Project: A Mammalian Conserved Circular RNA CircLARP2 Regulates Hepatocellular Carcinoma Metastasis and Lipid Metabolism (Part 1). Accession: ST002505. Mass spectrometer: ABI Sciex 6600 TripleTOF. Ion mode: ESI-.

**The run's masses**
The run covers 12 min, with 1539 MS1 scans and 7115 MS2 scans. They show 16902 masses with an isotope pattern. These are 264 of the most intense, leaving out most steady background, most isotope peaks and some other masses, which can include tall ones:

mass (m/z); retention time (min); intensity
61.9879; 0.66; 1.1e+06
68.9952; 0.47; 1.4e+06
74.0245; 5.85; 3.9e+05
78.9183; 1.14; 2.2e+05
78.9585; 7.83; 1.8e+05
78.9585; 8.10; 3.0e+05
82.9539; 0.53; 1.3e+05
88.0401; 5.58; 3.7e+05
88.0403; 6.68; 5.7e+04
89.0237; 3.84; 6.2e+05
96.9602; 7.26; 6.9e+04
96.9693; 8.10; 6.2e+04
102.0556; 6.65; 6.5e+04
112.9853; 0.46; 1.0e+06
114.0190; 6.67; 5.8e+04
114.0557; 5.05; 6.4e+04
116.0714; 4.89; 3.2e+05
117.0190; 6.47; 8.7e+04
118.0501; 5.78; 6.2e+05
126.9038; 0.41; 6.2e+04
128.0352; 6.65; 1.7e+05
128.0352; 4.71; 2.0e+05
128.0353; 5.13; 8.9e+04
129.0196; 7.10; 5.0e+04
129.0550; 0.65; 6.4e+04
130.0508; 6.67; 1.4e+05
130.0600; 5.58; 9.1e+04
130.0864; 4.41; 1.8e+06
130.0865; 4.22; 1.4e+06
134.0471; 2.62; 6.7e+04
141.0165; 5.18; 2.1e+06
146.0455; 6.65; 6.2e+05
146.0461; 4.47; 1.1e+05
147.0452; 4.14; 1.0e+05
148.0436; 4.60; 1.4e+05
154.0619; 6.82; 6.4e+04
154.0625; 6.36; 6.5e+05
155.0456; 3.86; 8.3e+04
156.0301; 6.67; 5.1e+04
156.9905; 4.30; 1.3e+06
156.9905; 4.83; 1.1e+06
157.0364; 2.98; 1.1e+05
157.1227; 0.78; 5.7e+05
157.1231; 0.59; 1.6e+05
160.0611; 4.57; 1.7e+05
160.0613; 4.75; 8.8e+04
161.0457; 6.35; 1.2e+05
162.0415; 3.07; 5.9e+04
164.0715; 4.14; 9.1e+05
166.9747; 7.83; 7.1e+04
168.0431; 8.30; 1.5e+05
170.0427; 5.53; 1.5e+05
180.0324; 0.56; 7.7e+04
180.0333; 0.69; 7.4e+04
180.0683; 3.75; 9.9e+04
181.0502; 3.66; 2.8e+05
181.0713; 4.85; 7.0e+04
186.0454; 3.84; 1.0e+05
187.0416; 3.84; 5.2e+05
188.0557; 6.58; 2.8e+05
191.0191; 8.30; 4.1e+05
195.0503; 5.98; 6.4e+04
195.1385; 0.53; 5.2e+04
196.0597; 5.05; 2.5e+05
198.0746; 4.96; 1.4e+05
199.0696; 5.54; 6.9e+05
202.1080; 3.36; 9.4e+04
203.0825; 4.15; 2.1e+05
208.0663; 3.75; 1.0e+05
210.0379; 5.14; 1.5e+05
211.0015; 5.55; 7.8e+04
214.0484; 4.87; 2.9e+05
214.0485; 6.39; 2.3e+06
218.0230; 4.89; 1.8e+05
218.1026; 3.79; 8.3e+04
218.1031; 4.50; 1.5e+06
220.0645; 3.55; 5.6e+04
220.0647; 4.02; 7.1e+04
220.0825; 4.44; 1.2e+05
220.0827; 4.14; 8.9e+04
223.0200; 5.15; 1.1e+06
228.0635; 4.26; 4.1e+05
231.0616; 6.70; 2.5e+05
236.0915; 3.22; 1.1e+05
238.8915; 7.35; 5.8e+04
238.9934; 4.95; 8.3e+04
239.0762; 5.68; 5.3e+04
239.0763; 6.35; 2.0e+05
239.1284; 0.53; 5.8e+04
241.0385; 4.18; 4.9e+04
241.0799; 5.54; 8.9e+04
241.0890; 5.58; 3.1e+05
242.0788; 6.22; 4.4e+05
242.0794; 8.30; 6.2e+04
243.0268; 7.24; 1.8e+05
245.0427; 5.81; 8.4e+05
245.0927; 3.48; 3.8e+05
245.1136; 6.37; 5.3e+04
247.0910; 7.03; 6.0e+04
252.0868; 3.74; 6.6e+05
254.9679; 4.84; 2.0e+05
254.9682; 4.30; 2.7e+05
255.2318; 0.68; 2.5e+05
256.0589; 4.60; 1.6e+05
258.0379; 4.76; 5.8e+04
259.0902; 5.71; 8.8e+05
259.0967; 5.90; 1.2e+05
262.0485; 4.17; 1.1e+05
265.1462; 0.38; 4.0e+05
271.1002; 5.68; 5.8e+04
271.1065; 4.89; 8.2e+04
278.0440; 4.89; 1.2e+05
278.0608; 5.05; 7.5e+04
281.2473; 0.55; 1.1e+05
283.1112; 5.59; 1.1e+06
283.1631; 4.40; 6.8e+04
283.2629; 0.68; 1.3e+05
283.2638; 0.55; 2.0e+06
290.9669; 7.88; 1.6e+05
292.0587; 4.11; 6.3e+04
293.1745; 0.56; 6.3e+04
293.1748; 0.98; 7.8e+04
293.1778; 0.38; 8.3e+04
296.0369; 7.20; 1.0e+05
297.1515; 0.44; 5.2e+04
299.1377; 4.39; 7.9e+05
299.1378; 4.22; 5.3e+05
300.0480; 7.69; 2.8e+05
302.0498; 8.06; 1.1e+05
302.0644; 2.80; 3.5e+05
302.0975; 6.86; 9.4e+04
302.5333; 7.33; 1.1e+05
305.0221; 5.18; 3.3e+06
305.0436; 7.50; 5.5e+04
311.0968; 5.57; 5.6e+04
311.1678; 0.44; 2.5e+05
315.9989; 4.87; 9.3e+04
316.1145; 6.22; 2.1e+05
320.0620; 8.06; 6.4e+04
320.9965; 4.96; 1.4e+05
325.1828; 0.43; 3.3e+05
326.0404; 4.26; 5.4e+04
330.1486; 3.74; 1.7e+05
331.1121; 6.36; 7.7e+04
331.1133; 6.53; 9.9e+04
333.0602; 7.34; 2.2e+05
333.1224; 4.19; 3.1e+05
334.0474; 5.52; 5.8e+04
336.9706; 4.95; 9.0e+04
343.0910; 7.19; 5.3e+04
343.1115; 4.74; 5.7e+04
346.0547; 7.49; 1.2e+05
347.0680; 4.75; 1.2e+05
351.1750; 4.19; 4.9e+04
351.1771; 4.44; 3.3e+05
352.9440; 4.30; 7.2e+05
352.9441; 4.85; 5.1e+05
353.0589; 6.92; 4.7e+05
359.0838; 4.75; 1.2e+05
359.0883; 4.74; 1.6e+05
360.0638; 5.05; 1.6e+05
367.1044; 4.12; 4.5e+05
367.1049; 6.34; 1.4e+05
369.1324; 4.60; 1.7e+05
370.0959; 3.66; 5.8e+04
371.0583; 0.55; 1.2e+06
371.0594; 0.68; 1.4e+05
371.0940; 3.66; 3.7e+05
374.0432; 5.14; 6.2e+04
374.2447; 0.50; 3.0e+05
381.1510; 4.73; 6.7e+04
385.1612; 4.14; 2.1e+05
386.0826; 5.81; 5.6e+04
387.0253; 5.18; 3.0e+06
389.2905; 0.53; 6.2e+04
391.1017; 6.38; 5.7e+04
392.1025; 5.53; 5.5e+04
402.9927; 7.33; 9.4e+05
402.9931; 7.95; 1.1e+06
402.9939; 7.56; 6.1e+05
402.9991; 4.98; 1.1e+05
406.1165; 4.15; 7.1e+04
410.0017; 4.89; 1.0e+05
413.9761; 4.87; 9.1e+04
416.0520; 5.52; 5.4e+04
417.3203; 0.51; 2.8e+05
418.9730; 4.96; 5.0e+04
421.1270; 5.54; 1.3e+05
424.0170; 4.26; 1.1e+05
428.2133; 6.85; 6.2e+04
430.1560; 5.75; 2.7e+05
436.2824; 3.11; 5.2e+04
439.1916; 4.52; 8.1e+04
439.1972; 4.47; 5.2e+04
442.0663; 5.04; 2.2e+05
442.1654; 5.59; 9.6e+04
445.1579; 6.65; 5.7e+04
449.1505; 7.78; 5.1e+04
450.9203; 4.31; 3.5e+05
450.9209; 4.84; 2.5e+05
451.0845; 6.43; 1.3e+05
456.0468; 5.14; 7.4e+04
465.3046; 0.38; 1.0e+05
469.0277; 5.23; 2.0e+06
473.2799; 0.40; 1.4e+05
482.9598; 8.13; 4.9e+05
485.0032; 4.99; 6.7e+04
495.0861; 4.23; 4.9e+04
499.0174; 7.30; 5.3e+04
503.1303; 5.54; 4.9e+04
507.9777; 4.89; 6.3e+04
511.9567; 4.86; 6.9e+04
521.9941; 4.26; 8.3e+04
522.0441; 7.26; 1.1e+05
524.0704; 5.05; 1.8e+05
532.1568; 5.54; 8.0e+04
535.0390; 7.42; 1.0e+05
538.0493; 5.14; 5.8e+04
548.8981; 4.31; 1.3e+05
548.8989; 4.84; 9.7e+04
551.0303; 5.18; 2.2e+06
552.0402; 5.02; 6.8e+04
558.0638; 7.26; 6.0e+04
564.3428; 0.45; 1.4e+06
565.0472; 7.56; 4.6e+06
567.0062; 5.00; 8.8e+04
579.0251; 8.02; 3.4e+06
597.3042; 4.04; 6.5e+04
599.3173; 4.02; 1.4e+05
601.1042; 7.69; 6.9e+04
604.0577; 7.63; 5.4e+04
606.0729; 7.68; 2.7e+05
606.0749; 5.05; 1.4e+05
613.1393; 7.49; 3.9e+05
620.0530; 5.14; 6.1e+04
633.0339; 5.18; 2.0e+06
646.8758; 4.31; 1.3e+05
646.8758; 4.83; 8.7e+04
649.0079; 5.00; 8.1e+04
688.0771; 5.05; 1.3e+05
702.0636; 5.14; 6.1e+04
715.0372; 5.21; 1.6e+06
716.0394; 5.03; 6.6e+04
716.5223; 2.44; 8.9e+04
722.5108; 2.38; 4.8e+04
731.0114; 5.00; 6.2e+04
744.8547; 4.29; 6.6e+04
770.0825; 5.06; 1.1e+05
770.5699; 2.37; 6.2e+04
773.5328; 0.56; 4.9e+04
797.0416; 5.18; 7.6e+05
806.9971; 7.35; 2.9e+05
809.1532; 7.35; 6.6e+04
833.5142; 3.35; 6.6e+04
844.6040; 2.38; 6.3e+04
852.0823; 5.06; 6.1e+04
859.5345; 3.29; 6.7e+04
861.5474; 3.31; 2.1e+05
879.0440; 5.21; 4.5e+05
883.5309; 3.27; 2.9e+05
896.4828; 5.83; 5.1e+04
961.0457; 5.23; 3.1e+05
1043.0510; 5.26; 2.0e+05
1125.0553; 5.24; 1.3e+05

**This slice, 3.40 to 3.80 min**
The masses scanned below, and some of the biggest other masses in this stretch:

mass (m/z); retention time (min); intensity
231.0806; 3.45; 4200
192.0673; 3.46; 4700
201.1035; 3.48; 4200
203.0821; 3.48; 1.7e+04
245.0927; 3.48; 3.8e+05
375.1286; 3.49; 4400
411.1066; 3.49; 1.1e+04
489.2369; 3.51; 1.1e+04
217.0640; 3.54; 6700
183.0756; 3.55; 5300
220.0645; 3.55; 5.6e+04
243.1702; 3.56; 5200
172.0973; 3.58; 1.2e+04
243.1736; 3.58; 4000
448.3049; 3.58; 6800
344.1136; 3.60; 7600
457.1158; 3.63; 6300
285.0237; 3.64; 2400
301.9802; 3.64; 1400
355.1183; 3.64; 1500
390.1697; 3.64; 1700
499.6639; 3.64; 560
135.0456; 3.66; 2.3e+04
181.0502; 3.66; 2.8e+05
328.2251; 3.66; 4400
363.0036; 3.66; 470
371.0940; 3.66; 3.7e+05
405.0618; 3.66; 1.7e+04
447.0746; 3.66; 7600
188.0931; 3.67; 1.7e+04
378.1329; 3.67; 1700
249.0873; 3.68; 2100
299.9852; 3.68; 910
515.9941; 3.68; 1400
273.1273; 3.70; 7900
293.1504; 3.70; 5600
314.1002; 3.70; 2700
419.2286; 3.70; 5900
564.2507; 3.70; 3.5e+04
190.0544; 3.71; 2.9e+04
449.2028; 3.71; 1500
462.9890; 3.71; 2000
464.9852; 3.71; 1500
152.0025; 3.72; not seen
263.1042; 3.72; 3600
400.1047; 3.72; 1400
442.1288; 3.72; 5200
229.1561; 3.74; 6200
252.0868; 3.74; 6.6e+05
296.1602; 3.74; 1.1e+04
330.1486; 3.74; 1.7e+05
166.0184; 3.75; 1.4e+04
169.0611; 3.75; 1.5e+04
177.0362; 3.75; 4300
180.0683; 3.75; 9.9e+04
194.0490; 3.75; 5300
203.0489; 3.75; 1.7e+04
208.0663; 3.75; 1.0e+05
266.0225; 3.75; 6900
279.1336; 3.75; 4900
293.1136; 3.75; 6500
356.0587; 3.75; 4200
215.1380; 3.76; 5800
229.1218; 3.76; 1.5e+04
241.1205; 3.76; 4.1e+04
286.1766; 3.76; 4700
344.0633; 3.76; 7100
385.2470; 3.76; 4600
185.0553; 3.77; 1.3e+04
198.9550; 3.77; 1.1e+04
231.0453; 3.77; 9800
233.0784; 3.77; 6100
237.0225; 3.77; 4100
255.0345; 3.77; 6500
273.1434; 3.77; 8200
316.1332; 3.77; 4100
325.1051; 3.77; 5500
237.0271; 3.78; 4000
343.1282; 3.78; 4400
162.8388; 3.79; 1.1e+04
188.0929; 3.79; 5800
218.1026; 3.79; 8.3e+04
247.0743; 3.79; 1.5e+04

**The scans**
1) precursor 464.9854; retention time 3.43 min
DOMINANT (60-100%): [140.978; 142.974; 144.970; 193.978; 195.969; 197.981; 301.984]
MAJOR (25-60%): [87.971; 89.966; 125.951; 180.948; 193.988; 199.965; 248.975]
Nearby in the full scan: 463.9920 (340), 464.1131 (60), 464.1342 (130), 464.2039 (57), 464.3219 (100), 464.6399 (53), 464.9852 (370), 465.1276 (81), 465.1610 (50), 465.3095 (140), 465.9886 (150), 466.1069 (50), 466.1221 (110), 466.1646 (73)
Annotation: Reads as inorganic or metal-containing ion. Estimated probability 0.65. The spectrum may be mixed.

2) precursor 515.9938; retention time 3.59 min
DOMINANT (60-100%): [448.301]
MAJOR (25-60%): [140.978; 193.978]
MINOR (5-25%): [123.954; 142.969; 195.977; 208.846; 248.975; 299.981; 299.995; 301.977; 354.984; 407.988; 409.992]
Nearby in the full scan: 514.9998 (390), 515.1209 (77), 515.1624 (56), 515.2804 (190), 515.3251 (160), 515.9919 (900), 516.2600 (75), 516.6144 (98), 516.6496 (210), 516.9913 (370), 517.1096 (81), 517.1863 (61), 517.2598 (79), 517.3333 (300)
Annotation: Reads as inorganic or metal-containing ion. Estimated probability 0.65.

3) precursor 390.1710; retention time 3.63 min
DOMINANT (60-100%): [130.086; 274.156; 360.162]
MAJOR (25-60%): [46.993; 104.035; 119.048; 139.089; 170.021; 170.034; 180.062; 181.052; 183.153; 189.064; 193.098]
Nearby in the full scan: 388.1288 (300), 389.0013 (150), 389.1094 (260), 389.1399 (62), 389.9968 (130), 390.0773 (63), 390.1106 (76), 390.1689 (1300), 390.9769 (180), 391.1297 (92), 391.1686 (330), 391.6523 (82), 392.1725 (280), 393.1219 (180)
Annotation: Best ion formula, uncertain: C16H28N3O6S-. Another ion of the same compound would help confirm this. Estimated probability 0.71.
Peak formulas, by exact mass: m/z 360.162 C15H26N3O5S- | m/z 274.156 C15H20N3O2- | m/z 193.098 C10H13N2O2- | m/z 181.052 C9H9O4- | m/z 180.062 C4H10N3O5- | m/z 170.021 C5H4N3O4- | m/z 104.035 C3H6NO3-

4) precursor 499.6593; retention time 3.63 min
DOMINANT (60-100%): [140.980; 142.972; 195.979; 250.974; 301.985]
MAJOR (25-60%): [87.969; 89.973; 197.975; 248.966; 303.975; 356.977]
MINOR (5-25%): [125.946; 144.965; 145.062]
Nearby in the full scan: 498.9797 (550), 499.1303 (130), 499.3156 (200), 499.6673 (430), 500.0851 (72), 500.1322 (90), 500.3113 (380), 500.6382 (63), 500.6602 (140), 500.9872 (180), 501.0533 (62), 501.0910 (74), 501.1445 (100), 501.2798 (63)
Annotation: Reads as inorganic or metal-containing ion. Estimated probability 0.65.

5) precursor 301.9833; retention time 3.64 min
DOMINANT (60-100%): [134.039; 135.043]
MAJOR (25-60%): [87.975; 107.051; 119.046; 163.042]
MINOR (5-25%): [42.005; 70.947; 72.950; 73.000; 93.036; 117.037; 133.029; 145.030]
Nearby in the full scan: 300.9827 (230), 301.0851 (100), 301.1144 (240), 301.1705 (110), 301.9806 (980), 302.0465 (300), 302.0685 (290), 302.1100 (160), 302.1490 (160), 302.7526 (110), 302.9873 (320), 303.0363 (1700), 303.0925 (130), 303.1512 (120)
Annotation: Reads as inorganic or metal-containing ion. This scan alone may not settle the call. Estimated probability 0.78.

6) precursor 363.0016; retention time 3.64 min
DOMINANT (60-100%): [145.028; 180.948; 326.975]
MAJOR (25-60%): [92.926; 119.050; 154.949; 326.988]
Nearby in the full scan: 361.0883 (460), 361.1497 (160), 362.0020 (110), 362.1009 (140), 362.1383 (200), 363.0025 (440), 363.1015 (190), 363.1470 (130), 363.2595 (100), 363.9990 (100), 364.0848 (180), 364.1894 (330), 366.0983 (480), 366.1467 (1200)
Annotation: Reads as inorganic or metal-containing ion. Estimated probability 0.65. The spectrum may be mixed.

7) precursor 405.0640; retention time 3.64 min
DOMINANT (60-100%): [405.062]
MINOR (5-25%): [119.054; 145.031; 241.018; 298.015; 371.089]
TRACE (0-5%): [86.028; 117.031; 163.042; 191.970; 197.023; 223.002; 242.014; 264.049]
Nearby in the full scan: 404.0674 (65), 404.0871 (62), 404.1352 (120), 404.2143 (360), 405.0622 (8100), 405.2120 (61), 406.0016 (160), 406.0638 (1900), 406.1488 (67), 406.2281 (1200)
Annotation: Candidate ion formulas, none certain: C13H18N4O7PS- 0.08. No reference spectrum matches.

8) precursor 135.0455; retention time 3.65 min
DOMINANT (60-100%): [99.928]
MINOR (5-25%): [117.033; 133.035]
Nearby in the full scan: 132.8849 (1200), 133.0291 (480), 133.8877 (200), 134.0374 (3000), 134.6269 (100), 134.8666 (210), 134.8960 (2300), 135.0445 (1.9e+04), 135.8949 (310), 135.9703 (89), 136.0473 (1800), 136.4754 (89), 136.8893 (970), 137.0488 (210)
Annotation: Best ion formula, uncertain: C8H7O2-. This scan alone may not settle the call. Much of the strong signal is not assigned to this ion.

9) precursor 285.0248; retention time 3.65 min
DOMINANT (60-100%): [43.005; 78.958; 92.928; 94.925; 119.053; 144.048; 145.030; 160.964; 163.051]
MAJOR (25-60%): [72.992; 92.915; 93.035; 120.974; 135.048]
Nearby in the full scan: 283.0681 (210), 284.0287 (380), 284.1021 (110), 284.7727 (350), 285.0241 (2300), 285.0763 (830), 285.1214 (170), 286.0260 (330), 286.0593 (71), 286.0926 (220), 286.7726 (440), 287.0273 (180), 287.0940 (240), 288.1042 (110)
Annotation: Reads as inorganic or metal-containing ion. This scan alone may not settle the call. Estimated probability 0.78.

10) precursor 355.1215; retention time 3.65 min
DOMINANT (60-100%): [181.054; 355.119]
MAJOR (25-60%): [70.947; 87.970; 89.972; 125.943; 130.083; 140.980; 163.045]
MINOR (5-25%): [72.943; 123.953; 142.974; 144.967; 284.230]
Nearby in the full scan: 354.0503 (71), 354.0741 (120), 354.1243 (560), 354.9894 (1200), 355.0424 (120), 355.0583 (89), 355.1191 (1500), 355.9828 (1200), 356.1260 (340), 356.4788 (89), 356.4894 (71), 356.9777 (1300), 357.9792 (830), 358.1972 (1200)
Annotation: Best ion formula, uncertain: C20H19O6-. This scan alone may not settle the call. Much of the strong signal is not assigned to this ion.

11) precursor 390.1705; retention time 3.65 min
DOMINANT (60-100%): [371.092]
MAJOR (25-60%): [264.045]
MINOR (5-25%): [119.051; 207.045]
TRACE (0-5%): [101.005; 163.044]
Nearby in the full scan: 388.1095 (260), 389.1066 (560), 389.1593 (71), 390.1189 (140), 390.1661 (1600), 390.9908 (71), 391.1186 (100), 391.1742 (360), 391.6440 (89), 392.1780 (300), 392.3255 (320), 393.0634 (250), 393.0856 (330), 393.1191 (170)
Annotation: Best ion formula, uncertain: C16H28N3O6S-. Another ion of the same compound would help confirm this. Much of the strong signal is not assigned to this ion.

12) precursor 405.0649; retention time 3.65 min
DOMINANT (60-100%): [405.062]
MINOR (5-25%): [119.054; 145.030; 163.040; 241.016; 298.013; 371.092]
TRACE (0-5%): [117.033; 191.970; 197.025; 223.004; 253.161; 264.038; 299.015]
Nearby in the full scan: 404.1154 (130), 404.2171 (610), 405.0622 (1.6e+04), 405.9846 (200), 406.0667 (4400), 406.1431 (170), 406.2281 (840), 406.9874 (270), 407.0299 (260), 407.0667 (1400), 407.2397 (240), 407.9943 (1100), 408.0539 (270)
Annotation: No formula scored well. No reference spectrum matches.

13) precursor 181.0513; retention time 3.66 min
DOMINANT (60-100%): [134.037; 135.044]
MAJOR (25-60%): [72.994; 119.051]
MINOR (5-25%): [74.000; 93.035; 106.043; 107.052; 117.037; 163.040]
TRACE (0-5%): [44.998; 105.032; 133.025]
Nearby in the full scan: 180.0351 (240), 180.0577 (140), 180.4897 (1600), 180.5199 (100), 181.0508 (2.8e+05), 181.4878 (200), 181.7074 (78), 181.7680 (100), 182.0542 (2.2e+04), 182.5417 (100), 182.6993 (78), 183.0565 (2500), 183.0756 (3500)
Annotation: Putatively Hydroxyphenyllactic acid (C9H10O4, [M-H]-): O=C(O)C(O)Cc1ccc(O)cc1 A positional isomer or stereoisomer could give the same spectrum.
Peak formulas, by exact mass: m/z 163.040 C9H7O3- | m/z 135.044 C8H7O2- | m/z 119.051 C8H7O- | m/z 93.035 C6H5O- (piece *c1ccc(O)cc1) | m/z 72.994 C2HO3-

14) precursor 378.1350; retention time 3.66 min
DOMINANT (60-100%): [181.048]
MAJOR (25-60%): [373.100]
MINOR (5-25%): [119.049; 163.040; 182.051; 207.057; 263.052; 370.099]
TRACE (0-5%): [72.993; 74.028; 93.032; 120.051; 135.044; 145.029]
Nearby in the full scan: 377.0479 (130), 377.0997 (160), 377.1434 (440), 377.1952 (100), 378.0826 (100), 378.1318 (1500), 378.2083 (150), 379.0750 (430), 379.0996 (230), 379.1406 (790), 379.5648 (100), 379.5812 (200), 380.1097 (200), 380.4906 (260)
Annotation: Best ion formula, uncertain: C22H20NO5-. This scan alone may not settle the call. Much of the strong signal is not assigned to this ion.

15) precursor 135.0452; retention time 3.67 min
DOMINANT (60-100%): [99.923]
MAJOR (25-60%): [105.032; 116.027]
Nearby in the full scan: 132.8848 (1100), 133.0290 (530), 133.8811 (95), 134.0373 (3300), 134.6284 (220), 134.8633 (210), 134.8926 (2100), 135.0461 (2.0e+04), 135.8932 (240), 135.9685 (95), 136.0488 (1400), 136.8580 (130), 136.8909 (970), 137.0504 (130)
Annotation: Elutes with scan 13, which has this ion among its fragments, so it may be a piece formed before the scan. From this scan alone: Best ion formula, uncertain: C8H7O2-. May be an in-source fragment.

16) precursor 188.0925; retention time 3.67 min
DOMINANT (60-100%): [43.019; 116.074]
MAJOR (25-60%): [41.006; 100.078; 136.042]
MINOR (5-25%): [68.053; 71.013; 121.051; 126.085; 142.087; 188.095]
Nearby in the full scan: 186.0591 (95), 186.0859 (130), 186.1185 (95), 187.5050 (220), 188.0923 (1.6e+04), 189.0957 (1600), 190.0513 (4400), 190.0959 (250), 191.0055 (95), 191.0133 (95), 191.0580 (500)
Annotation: Best ion formula, uncertain: C8H14NO4-. Estimated probability 0.82.
Peak formulas, by exact mass: m/z 142.087 C7H12NO2- | m/z 121.051 C4H9O4- | m/z 100.078 C5H10NO- | m/z 71.013 C3H3O2- | m/z 43.019 C2H3O-

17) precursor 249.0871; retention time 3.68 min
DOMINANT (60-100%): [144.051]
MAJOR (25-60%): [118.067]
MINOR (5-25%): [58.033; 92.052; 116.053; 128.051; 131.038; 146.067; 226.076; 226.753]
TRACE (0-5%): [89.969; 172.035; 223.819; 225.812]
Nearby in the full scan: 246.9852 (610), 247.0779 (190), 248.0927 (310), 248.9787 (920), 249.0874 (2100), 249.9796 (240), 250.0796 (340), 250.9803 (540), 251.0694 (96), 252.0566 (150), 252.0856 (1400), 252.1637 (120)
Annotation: Composition C12H13N2O4-; not identified further. This scan alone may not settle the call. Much of the strong signal is not assigned to this ion.

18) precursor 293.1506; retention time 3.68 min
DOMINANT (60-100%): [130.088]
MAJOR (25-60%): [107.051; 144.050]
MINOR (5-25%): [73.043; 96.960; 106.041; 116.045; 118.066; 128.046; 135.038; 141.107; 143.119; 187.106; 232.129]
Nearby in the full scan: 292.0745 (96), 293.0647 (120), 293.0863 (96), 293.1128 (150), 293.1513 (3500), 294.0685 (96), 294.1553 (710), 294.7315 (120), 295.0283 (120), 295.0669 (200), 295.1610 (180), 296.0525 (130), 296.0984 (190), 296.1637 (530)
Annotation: Best ion formula, uncertain: C15H21N2O4-. This scan alone may not settle the call. Estimated probability 0.77.
Possible structures for C15H22N2O4 [M-H]- (probability): H-Leu-Tyr-OH, CC(C)CC(N)C(=O)NC(Cc1ccc(O)cc1)C(=O)O, p=0.18 | H-Tyr-Leu-OH, CC(C)CC(NC(=O)C(N)Cc1ccc(O)cc1)C(=O)O, p=0.13 | H-Tyr-Ile-OH, CCC(C)C(NC(=O)C(N)Cc1ccc(O)cc1)C(=O)O, p=0.07 | CCCCC(NC(=O)C(N)Cc1ccc(O)cc1)C(=O)O, p=0.05 | Ile-Tyr, CCC(C)C(N)C(=O)NC(Cc1ccc(O)cc1)C(=O)O, p=0.03 | something else, p=0.54
Peak formulas, by exact mass: m/z 143.119 C7H15N2O- | m/z 130.088 C6H12NO2- | m/z 118.066 C8H8N- | m/z 107.051 C7H7O-

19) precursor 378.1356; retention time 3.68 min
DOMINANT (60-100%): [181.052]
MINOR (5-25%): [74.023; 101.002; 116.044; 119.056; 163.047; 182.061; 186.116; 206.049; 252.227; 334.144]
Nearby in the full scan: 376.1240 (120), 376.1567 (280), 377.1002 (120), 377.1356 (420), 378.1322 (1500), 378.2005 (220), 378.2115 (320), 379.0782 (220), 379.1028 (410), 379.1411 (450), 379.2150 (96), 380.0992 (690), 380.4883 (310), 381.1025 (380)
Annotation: Best ion formula, uncertain: C22H20NO5-. This scan alone may not settle the call. Estimated probability 0.72.
Peak formulas, by exact mass: m/z 334.144 C21H20NO3- | m/z 182.061 C12H8NO- | m/z 181.052 C9H9O4-

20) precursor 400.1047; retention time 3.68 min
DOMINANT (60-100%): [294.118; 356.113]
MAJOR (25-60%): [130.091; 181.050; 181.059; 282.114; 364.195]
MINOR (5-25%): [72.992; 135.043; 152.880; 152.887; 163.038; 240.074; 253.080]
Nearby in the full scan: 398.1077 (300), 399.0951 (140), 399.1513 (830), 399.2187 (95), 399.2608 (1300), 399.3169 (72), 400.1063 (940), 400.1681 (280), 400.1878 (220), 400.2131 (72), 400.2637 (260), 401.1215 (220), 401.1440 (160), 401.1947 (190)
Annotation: Best ion formula, uncertain: C20H18NO8-. This scan alone may not settle the call. Much of the strong signal is not assigned to this ion.

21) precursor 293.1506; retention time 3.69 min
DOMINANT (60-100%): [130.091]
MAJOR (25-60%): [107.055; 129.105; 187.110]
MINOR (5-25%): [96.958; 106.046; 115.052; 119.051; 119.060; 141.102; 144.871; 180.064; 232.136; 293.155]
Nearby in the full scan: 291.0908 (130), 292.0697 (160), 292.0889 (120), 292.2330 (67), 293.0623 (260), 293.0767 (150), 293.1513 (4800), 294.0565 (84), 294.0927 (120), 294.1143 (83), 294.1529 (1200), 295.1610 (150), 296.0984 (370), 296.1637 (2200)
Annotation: Ion C15H21N2O4-, likely [M-H]- of C15H22N2O4; structure open. Much of the strong signal is not assigned to this ion.

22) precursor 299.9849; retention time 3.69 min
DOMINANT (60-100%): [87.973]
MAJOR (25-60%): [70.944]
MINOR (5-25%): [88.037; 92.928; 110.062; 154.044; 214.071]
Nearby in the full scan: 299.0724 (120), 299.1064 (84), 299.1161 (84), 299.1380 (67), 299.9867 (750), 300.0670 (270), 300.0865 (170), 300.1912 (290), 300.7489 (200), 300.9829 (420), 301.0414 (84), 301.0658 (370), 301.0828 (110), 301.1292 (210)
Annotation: Tentatively Tizoxanide, O=C(Nc1ncc([N+](=O)[O-])s1)c1ccccc1O (C10H7N3O4S, [M+Cl]-). Much of the strong signal is not assigned to this ion. The spectrum may be mixed.

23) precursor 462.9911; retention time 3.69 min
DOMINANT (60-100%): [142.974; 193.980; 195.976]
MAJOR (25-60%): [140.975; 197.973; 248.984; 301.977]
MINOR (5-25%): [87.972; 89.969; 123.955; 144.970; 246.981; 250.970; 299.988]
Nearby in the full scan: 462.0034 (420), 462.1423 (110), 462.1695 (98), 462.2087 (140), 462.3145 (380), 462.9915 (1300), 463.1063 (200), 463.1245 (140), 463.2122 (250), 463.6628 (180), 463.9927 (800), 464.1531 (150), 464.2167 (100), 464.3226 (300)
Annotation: Reads as inorganic or metal-containing ion. Estimated probability 0.80. The spectrum may be mixed.

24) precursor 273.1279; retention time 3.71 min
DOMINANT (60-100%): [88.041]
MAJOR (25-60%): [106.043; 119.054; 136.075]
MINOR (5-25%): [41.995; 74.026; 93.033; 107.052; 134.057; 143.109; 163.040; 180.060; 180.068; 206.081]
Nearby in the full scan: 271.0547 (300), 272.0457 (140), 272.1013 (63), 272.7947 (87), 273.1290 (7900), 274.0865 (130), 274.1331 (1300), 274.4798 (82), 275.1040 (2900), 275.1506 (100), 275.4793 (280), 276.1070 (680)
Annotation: Fragments with one fitting formula: 143.109 C8H15O2-, 88.041 C3H6NO2-, 74.026 C2H4NO2-. No formula scored well. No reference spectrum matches.

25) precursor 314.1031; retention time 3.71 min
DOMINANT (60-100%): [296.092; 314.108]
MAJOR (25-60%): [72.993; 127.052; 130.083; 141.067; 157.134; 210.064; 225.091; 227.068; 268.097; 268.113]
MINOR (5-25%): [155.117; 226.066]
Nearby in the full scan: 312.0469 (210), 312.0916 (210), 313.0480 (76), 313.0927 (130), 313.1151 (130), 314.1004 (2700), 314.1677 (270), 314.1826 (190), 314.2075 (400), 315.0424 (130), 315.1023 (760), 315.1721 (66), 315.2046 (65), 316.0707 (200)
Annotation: Precursor loses H2O to 296.092, CH2O2 to 268.097. Fragments with one fitting formula: 72.993 C2HO3-. Candidate ion formulas, none certain: C9H20N3O7S- 0.25. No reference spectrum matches.

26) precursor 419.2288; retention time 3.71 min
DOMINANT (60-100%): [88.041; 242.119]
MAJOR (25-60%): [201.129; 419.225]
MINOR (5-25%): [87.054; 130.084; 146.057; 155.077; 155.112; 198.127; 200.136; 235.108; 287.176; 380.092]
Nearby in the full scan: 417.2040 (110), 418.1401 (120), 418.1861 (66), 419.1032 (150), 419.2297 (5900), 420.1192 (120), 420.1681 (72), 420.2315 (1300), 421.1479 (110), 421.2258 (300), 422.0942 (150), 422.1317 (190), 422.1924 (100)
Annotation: Ion C21H31N4O5-, likely [M-H]- of C21H32N4O5; structure open. Estimated probability 0.92.
Possible structures for C21H32N4O5 [M-H]- (probability): CC(C)CC(NC(=O)C(Cc1ccccc1)NC(=O)C(C)N)C(=O)NC(C)C(=O)O (in silico), p=0.12 | CCC(C)C(NC(=O)C(Cc1ccccc1)NC(=O)C(C)N)C(=O)NC(C)C(=O)O (in silico), p=0.05 | something else, p=0.83
Peak formulas, by exact mass: m/z 287.176 C17H23N2O2- | m/z 242.119 C15H16NO2- | m/z 235.108 C12H15N2O3- | m/z 201.129 C14H17O- | m/z 198.127 C14H16N- | m/z 146.057 C4H8N3O3- | m/z 88.041 C3H6NO2-

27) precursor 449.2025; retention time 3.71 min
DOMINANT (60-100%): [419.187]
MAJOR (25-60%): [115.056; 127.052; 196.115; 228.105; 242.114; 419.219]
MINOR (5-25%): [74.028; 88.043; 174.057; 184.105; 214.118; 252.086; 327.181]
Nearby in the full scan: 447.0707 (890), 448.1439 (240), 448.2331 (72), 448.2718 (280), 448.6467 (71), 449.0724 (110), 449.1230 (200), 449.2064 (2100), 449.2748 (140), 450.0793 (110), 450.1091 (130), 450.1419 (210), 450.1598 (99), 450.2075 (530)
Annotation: Fragments with one fitting formula: 115.056 C9H7-. No formula scored well. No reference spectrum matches.

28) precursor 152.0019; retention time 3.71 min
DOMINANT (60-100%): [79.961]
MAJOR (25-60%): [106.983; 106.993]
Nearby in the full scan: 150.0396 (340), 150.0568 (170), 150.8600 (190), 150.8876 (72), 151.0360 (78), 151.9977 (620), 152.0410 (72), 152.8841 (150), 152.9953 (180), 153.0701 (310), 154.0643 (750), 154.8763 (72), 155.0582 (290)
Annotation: Ion C3H6NO4S-, likely [M-H]- of C3H7NO4S; structure open. Much of the strong signal is not assigned to this ion.

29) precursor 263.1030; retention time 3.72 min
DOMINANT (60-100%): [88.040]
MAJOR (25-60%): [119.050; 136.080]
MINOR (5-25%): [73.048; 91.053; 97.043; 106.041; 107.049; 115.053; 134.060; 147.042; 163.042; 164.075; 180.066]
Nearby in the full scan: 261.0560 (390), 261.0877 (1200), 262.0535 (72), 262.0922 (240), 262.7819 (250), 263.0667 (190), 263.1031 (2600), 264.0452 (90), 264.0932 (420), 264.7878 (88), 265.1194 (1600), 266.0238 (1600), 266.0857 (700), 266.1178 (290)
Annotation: Ion C13H15N2O4-, likely [M-H]- of C13H16N2O4; structure open. Estimated probability 0.90.
Peak formulas, by exact mass: m/z 180.066 C9H10NO3- | m/z 147.042 C4H7N2O4- | m/z 134.060 C8H8NO- | m/z 119.050 C8H7O- | m/z 107.049 C7H7O- | m/z 88.040 C3H6NO2-

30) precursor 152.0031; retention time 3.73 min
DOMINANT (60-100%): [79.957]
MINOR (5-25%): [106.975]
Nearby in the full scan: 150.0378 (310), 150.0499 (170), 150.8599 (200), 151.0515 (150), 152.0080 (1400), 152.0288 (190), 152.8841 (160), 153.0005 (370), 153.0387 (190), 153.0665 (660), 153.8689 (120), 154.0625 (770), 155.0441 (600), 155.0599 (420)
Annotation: Reads as inorganic or metal-containing ion. Estimated probability 0.80.

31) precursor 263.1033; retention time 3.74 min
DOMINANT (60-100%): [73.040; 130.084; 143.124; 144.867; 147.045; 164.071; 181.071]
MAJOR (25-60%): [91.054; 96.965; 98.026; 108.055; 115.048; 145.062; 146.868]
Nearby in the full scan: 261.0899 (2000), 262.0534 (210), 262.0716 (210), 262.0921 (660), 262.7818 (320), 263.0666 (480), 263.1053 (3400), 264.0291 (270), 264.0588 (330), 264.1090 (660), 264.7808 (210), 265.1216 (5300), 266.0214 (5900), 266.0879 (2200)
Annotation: Best ion formula, uncertain: C13H15N2O4-. Much of the strong signal is not assigned to this ion.

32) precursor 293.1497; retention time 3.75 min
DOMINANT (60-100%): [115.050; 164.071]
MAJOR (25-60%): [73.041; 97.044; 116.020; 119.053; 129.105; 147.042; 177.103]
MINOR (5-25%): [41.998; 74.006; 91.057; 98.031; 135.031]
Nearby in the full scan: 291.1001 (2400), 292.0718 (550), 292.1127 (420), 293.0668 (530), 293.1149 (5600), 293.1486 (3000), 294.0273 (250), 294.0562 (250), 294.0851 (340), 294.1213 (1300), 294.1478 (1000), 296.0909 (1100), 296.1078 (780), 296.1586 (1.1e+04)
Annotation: Tentatively H-Tyr-Leu-OH, CC(C)CC(NC(=O)C(N)Cc1ccc(O)cc1)C(=O)O or a related isomer (C15H22N2O4, [M-H]-). This scan alone may not settle the call. Estimated probability 0.51. The spectrum may be mixed.
Peak formulas, by exact mass: m/z 177.103 C10H13N2O- | m/z 164.071 C9H10NO2- | m/z 147.042 C4H7N2O4- | m/z 115.050 C4H7N2O2- | m/z 73.041 C2H5N2O- | m/z 41.998 CNO-

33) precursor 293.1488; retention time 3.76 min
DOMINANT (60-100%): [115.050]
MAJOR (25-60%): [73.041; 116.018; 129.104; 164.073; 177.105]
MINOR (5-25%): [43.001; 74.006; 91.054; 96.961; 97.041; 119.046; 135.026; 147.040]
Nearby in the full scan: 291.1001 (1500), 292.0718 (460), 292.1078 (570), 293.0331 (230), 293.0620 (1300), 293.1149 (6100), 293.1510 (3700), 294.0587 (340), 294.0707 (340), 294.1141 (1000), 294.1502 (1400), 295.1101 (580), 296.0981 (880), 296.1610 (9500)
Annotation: [M-H]- of C15H22N2O4; probably H-Tyr-Leu-OH, CC(C)CC(NC(=O)C(N)Cc1ccc(O)cc1)C(=O)O or a near isomer. This scan alone may not settle the call. Estimated probability 0.80. The spectrum may be mixed.
Possible structures for C15H22N2O4 [M-H]- (probability): H-Tyr-Leu-OH, CC(C)CC(NC(=O)C(N)Cc1ccc(O)cc1)C(=O)O, p=0.49 | H-Tyr-Ile-OH, CCC(C)C(NC(=O)C(N)Cc1ccc(O)cc1)C(=O)O, p=0.30 | something else, p=0.21
Peak formulas, by exact mass: m/z 177.105 C10H13N2O- | m/z 147.040 C4H7N2O4- | m/z 129.104 C6H13N2O- | m/z 119.046 C3H7N2O3- | m/z 115.050 C4H7N2O2- | m/z 97.041 C4H5N2O- | m/z 91.054 C7H7- | m/z 73.041 C2H5N2O-

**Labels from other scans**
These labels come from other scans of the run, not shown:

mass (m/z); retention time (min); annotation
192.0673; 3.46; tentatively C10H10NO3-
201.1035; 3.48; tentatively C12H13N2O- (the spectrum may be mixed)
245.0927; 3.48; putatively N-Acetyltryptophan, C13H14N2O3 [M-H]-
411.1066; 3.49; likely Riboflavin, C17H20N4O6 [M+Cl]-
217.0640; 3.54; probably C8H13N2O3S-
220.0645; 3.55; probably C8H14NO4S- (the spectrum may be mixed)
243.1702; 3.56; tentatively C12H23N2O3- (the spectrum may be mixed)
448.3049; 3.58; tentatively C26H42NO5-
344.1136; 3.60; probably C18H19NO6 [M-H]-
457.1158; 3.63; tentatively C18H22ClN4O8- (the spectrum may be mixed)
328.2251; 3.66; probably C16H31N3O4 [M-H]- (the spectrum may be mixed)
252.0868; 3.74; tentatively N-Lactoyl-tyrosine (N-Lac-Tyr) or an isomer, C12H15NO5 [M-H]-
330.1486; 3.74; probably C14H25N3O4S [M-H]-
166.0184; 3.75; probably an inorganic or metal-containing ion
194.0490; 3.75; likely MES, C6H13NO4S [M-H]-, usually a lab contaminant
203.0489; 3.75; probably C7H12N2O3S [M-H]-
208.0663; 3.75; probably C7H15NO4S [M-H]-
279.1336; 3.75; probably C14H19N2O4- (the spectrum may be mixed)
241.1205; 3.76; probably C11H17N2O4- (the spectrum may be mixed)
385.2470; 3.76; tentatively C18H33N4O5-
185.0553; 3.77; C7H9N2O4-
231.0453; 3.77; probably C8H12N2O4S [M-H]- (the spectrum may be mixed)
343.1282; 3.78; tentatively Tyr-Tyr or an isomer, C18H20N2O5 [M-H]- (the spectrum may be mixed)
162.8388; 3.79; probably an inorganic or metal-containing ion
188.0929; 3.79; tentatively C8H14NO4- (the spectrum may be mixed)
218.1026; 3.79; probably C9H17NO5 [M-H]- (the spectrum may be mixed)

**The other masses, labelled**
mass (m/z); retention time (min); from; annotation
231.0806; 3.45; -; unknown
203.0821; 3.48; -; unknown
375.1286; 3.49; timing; probably [M-H]- of the molecule that gives 411.1066 (likely Riboflavin)
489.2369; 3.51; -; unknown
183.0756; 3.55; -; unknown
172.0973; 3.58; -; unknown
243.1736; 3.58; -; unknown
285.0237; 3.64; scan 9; probably an inorganic or metal-containing ion
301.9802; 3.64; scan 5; probably an inorganic or metal-containing ion
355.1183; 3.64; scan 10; tentatively C20H19O6- (the spectrum may be mixed)
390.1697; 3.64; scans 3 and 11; tentatively C16H28N3O6S-
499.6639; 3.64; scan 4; probably an inorganic or metal-containing ion
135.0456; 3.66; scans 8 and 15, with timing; C8H7O2-, probably an in-source fragment of the molecule that gives 181.0502 (putatively Hydroxyphenyllactic acid)
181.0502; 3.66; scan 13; putatively Hydroxyphenyllactic acid, C9H10O4 [M-H]-
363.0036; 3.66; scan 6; probably an inorganic or metal-containing ion
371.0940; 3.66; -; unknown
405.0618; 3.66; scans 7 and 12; unknown
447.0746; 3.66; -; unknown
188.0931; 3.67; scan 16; tentatively C8H14NO4-
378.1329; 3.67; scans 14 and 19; tentatively C22H20NO5- (the spectrum may be mixed)
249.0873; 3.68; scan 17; probably C12H13N2O4- (the spectrum may be mixed)
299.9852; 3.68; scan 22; tentatively Tizoxanide, C10H7N3O4S [M+Cl]- (the spectrum may be mixed)
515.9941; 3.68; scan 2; probably an inorganic or metal-containing ion
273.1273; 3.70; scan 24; unknown
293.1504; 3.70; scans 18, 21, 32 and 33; likely H-Tyr-Leu-OH or an isomer, C15H22N2O4 [M-H]- (the spectrum may be mixed)
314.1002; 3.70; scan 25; unknown
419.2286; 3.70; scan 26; probably C21H32N4O5 [M-H]-
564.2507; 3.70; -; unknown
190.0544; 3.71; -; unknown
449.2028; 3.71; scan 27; unknown
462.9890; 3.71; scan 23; probably an inorganic or metal-containing ion
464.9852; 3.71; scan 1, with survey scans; probably an isotope peak of 462.9890
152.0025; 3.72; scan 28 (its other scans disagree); probably C3H7NO4S [M-H]- (the spectrum may be mixed) (not in the survey scan, so doubtful)
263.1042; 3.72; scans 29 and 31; probably C13H16N2O4 [M-H]-
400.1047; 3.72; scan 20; tentatively C20H18NO8- (the spectrum may be mixed)
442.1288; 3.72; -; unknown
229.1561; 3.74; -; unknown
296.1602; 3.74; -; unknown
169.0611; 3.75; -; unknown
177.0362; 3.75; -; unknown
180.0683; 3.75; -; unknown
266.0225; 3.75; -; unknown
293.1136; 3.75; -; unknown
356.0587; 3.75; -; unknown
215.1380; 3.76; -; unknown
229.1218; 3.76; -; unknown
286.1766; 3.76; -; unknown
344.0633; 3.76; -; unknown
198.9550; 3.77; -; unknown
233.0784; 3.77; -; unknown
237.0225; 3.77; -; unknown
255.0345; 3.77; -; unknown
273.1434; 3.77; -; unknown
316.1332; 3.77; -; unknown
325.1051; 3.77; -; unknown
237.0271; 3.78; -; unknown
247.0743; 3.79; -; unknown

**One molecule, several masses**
- At 3.49 min, 2 masses probably come from one molecule, likely Riboflavin (C17H20N4O6): 411.1066 [M+Cl]- and 375.1286 [M-H]-.
- At 3.66 min, 2 masses probably come from one molecule, putatively Hydroxyphenyllactic acid (C9H10O4): 181.0502 [M-H]- and 135.0456 fragment.